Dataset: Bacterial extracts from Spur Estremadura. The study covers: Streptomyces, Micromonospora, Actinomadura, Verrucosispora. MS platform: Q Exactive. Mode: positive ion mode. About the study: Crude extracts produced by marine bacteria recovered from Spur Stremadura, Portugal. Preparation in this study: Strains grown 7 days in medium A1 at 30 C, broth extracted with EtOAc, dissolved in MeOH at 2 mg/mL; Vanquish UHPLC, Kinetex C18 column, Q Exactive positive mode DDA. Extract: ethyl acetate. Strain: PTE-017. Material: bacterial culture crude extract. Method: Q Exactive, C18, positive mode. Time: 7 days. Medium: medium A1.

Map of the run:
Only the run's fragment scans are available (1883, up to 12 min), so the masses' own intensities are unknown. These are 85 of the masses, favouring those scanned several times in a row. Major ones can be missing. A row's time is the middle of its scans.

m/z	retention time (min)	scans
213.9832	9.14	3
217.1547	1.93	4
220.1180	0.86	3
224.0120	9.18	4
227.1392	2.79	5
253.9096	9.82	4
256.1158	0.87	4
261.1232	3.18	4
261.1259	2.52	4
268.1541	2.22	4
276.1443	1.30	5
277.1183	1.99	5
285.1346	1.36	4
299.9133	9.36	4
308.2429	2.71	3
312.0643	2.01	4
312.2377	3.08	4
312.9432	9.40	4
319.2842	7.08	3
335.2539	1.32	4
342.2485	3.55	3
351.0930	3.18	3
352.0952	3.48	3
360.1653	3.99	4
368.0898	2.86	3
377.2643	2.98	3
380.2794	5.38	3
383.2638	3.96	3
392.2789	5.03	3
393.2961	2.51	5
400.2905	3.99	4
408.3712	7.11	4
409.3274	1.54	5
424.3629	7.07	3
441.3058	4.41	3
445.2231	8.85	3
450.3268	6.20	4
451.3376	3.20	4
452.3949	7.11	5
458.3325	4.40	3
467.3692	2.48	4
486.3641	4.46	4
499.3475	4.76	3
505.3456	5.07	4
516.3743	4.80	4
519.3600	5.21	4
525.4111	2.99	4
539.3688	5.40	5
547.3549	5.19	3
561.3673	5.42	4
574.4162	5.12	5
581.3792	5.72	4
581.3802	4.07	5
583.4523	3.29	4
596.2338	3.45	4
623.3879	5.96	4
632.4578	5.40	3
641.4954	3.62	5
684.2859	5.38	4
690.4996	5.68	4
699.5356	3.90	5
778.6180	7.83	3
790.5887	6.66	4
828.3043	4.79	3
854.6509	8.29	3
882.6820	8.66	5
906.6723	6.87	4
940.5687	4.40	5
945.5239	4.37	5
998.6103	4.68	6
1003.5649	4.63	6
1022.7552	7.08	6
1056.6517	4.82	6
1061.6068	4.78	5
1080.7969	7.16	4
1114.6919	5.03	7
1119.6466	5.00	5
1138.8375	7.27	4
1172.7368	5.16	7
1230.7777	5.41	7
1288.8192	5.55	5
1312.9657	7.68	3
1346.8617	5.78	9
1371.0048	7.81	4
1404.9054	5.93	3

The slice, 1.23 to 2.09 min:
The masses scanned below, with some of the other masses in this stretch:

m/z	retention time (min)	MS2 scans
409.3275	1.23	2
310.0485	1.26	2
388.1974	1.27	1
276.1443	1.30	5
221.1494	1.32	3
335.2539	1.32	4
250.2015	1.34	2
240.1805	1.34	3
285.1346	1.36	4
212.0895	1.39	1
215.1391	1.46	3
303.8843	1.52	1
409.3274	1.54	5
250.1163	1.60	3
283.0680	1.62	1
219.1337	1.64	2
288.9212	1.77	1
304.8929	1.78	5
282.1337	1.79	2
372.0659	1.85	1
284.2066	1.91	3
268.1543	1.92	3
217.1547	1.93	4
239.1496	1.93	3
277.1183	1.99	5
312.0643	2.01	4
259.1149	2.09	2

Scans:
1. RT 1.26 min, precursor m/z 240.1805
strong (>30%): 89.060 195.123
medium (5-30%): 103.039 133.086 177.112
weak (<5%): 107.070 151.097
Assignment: Neutral losses: C2H7N to 195.123. Likely 3,6,9,12-Tetraoxatetradecan-1-ol, CCOCCOCCOCCOCCO (C10H22O5, [M+NH4]+). Likely class: Organooxygen compounds.
Candidates for C10H22O5 [M+NH4]+, with the chance of each:
  3,6,9,12-Tetraoxatetradecan-1-ol, CCOCCOCCOCCOCCO 0.72
  something else 0.28

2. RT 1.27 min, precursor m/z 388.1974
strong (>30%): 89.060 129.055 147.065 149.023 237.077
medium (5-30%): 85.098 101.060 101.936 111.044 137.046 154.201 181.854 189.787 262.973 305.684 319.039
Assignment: By mass alone: 129.055 C6H9O3+, 111.044 C6H7O2+, 101.060 C5H9O2+, 89.060 C4H9O2+. Often a marker: 89.060 (polyethylene glycol unit); isomers are possible.

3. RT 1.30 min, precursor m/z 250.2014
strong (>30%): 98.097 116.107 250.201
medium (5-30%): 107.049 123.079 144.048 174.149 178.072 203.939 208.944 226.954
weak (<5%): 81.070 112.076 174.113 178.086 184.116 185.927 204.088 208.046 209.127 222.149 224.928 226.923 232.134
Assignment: Tentative composition C12H28NO4+.

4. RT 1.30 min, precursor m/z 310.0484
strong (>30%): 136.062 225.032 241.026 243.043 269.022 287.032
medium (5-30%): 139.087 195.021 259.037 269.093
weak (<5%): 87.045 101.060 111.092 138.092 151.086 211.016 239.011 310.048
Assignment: Unassigned.

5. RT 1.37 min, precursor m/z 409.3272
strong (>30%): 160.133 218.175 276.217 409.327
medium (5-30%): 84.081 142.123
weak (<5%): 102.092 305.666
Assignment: Ion C20H45N2O6+, likely [M+H]+ of C20H44N2O6; structure open. This scan alone may not settle the call.

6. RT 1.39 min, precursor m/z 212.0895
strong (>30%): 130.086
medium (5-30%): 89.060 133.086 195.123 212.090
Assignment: Ion C8H15NNaO4+, likely [M+Na]+ of C8H15NO4; structure open.
Candidates for C8H15NO4 [M+Na]+, with the chance of each:
  CC(=O)OCCN(CCO)C(C)=O (in silico) 0.20
  2-(2-acetyloxyethylamino)ethyl acetate, CC(=O)OCCNCCOC(C)=O 0.04
  something else 0.76

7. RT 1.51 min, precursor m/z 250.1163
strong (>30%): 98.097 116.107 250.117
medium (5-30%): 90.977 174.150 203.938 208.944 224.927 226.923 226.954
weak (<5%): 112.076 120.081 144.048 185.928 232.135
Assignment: Ion C10H17N3NaO3+, likely [M+Na]+ of C10H17N3O3; structure open. This ion alone may not settle the call.

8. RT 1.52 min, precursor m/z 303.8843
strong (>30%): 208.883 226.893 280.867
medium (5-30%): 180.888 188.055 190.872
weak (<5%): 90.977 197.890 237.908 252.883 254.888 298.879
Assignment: Likely inorganic or metal-containing ion.

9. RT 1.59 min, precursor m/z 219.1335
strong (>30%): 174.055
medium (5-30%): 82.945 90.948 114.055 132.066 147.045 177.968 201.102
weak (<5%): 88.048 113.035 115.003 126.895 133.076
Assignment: By mass alone: 132.066 C5H10NO3+, 114.055 C5H8NO2+.

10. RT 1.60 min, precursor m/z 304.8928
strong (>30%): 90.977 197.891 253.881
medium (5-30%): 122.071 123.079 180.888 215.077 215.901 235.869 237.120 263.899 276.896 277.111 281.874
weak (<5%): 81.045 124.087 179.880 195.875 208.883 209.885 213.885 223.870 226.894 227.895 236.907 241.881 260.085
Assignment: Likely inorganic or metal-containing ion.

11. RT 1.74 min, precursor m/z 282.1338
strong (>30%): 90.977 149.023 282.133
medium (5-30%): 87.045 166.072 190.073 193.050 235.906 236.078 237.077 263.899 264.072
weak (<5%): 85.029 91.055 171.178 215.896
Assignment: Neutral losses: C2H7N to 237.077. By mass alone: 166.072 C6H8N5O+, 87.045 C4H7O2+.

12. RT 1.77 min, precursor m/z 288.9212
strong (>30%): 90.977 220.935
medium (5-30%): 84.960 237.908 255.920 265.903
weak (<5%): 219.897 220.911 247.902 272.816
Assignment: Likely inorganic or metal-containing ion.

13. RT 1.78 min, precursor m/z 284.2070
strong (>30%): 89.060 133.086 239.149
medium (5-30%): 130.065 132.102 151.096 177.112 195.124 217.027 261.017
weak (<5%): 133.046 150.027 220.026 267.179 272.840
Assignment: Neutral losses: C2H7N to 239.149. Tentatively 3,6,9,12,15-Pentaoxaheptadecan-1-ol, CCOCCOCCOCCOCCOCCO (C12H26O6, [M+NH4]+).
Candidates for C12H26O6 [M+NH4]+, with the chance of each:
  3,6,9,12,15-Pentaoxaheptadecan-1-ol, CCOCCOCCOCCOCCOCCO 0.52
  something else 0.48

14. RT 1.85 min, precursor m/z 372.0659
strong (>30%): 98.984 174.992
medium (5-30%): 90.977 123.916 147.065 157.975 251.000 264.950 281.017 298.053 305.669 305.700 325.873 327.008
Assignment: Neutral losses: C2H7N to 327.008. Ranked ion formulas (unconfirmed): C9H20NNaO11P+, score 0.23.

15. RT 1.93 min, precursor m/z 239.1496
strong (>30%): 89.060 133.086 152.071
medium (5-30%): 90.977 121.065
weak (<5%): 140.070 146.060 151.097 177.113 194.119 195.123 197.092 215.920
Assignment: Tentative composition C10H23O6+. Possibly formed in the source.

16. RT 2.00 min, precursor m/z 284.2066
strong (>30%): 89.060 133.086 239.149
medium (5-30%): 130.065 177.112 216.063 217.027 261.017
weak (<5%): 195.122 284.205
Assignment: Neutral losses: C2H7N to 239.149. Tentatively 3,6,9,12,15-Pentaoxaheptadecan-1-ol, CCOCCOCCOCCOCCOCCO (C12H26O6, [M+NH4]+).
Candidates for C12H26O6 [M+NH4]+, with the chance of each:
  3,6,9,12,15-Pentaoxaheptadecan-1-ol, CCOCCOCCOCCOCCOCCO 0.53
  something else 0.47

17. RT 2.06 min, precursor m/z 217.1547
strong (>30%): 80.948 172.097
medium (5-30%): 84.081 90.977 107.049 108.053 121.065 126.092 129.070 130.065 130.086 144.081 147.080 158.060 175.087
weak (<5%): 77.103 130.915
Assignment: Neutral losses: C2H7N to 172.097. Tentative composition C10H21N2O3+.

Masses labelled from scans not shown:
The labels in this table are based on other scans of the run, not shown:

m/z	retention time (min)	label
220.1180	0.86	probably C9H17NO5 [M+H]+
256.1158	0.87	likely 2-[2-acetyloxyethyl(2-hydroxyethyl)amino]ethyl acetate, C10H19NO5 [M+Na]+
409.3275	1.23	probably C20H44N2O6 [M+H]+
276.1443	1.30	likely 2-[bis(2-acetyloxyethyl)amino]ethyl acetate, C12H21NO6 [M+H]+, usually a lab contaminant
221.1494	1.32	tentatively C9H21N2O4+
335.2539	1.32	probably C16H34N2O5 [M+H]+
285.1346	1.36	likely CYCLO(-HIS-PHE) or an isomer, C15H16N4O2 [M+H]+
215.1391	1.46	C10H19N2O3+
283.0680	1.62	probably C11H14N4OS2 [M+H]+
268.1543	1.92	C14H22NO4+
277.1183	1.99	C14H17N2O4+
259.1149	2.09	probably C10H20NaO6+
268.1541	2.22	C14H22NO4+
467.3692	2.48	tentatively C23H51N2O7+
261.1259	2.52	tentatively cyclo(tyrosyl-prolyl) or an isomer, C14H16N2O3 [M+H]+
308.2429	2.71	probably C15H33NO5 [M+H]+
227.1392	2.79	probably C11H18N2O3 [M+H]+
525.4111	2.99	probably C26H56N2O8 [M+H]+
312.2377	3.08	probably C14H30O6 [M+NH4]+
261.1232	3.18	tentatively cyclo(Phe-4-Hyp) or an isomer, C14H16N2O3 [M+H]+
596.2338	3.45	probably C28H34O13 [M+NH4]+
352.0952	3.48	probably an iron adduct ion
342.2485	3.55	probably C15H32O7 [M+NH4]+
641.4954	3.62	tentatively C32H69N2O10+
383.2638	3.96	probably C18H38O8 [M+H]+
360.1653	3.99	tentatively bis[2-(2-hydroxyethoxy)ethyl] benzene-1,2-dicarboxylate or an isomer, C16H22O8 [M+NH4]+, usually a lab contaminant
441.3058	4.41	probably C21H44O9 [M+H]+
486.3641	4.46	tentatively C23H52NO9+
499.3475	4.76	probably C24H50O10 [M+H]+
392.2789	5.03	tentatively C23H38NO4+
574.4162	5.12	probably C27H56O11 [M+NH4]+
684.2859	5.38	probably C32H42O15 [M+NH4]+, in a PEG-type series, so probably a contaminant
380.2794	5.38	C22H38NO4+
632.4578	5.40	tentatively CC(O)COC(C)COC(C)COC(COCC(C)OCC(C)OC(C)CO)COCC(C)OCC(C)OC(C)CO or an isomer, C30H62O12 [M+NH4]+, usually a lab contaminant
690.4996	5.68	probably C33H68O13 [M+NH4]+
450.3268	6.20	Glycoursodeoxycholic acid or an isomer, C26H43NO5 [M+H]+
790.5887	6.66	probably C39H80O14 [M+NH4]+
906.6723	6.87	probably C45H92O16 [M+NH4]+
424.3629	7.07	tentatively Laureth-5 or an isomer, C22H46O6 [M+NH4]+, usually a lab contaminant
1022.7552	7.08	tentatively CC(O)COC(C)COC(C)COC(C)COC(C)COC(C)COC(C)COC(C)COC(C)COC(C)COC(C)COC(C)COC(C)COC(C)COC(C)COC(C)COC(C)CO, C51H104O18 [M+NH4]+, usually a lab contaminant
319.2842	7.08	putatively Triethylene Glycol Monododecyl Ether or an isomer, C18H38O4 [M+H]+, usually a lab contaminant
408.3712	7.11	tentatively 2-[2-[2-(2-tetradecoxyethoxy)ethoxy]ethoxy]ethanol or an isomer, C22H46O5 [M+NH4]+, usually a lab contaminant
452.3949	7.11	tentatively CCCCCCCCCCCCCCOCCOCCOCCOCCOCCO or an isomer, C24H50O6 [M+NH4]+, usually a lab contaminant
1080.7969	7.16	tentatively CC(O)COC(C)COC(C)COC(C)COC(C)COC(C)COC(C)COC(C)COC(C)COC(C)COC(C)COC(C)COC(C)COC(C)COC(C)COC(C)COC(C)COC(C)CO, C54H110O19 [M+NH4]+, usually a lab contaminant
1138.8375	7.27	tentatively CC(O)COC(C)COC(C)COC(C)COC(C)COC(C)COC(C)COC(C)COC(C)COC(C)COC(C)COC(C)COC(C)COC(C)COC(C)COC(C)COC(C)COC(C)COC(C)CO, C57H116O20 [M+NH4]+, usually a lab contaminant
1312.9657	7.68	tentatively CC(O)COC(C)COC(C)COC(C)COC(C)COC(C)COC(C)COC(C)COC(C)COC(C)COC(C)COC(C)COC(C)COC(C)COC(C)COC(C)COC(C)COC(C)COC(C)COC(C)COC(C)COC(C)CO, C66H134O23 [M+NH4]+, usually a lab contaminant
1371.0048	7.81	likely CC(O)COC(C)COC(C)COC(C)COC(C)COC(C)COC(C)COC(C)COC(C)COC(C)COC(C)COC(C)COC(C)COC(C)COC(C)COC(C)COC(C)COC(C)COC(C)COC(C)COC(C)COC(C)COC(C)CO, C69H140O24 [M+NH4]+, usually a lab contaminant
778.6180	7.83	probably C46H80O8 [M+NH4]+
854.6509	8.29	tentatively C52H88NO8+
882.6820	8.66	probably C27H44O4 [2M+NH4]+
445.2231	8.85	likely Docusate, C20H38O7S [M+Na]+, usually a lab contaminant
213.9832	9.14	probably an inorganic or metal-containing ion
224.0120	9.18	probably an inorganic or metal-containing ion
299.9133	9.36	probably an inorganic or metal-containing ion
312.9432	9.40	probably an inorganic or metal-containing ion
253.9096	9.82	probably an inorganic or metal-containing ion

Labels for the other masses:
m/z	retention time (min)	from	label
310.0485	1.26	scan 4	no label
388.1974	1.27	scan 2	no label
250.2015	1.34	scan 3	tentatively C12H28NO4+
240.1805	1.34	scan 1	likely 3,6,9,12-Tetraoxatetradecan-1-ol, C10H22O5 [M+NH4]+, usually a lab contaminant
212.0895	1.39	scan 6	probably C8H15NO4 [M+Na]+
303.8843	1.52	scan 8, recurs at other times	probably an inorganic or metal-containing ion (perhaps background, or a peak's tail)
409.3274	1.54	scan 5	probably C20H44N2O6 [M+H]+
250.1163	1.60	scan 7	probably C10H17N3O3 [M+Na]+
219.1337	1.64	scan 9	no label
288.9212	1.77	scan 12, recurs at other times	probably an inorganic or metal-containing ion (perhaps background, or a peak's tail)
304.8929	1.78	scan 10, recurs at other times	probably an inorganic or metal-containing ion (perhaps background, or a peak's tail)
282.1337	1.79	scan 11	no label
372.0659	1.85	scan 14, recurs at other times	no label (perhaps background, or a peak's tail)
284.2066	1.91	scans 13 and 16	tentatively 3,6,9,12,15-Pentaoxaheptadecan-1-ol, C12H26O6 [M+NH4]+, usually a lab contaminant
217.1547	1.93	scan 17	tentatively C10H21N2O3+
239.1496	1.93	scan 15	tentatively C10H23O6+
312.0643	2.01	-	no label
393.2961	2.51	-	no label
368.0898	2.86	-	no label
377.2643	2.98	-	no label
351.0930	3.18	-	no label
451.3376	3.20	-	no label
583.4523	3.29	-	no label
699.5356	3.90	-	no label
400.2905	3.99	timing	probably [M+NH4]+ of the molecule that gives 383.2638 (C18H38O8)
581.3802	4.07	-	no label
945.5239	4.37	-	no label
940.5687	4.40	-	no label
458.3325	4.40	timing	probably [M+NH4]+ of the molecule that gives 441.3058 (C21H44O9)
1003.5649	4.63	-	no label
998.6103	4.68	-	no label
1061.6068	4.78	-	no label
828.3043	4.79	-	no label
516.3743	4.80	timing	probably [M+NH4]+ of the molecule that gives 499.3475 (C24H50O10)
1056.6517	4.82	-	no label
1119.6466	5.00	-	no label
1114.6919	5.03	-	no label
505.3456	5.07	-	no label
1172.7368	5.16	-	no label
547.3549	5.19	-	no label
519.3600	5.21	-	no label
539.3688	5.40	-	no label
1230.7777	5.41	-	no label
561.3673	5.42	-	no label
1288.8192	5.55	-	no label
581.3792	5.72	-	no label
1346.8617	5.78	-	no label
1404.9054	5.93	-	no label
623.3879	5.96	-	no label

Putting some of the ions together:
- At 3.96 min, 2 masses probably come from one molecule, C18H38O8: 383.2638 [M+H]+ and 400.2905 [M+NH4]+.
- At 4.41 min, 2 masses probably come from one molecule, C21H44O9: 441.3058 [M+H]+ and 458.3325 [M+NH4]+.
- At 4.76 min, 2 masses probably come from one molecule, C24H50O10: 499.3475 [M+H]+ and 516.3743 [M+NH4]+.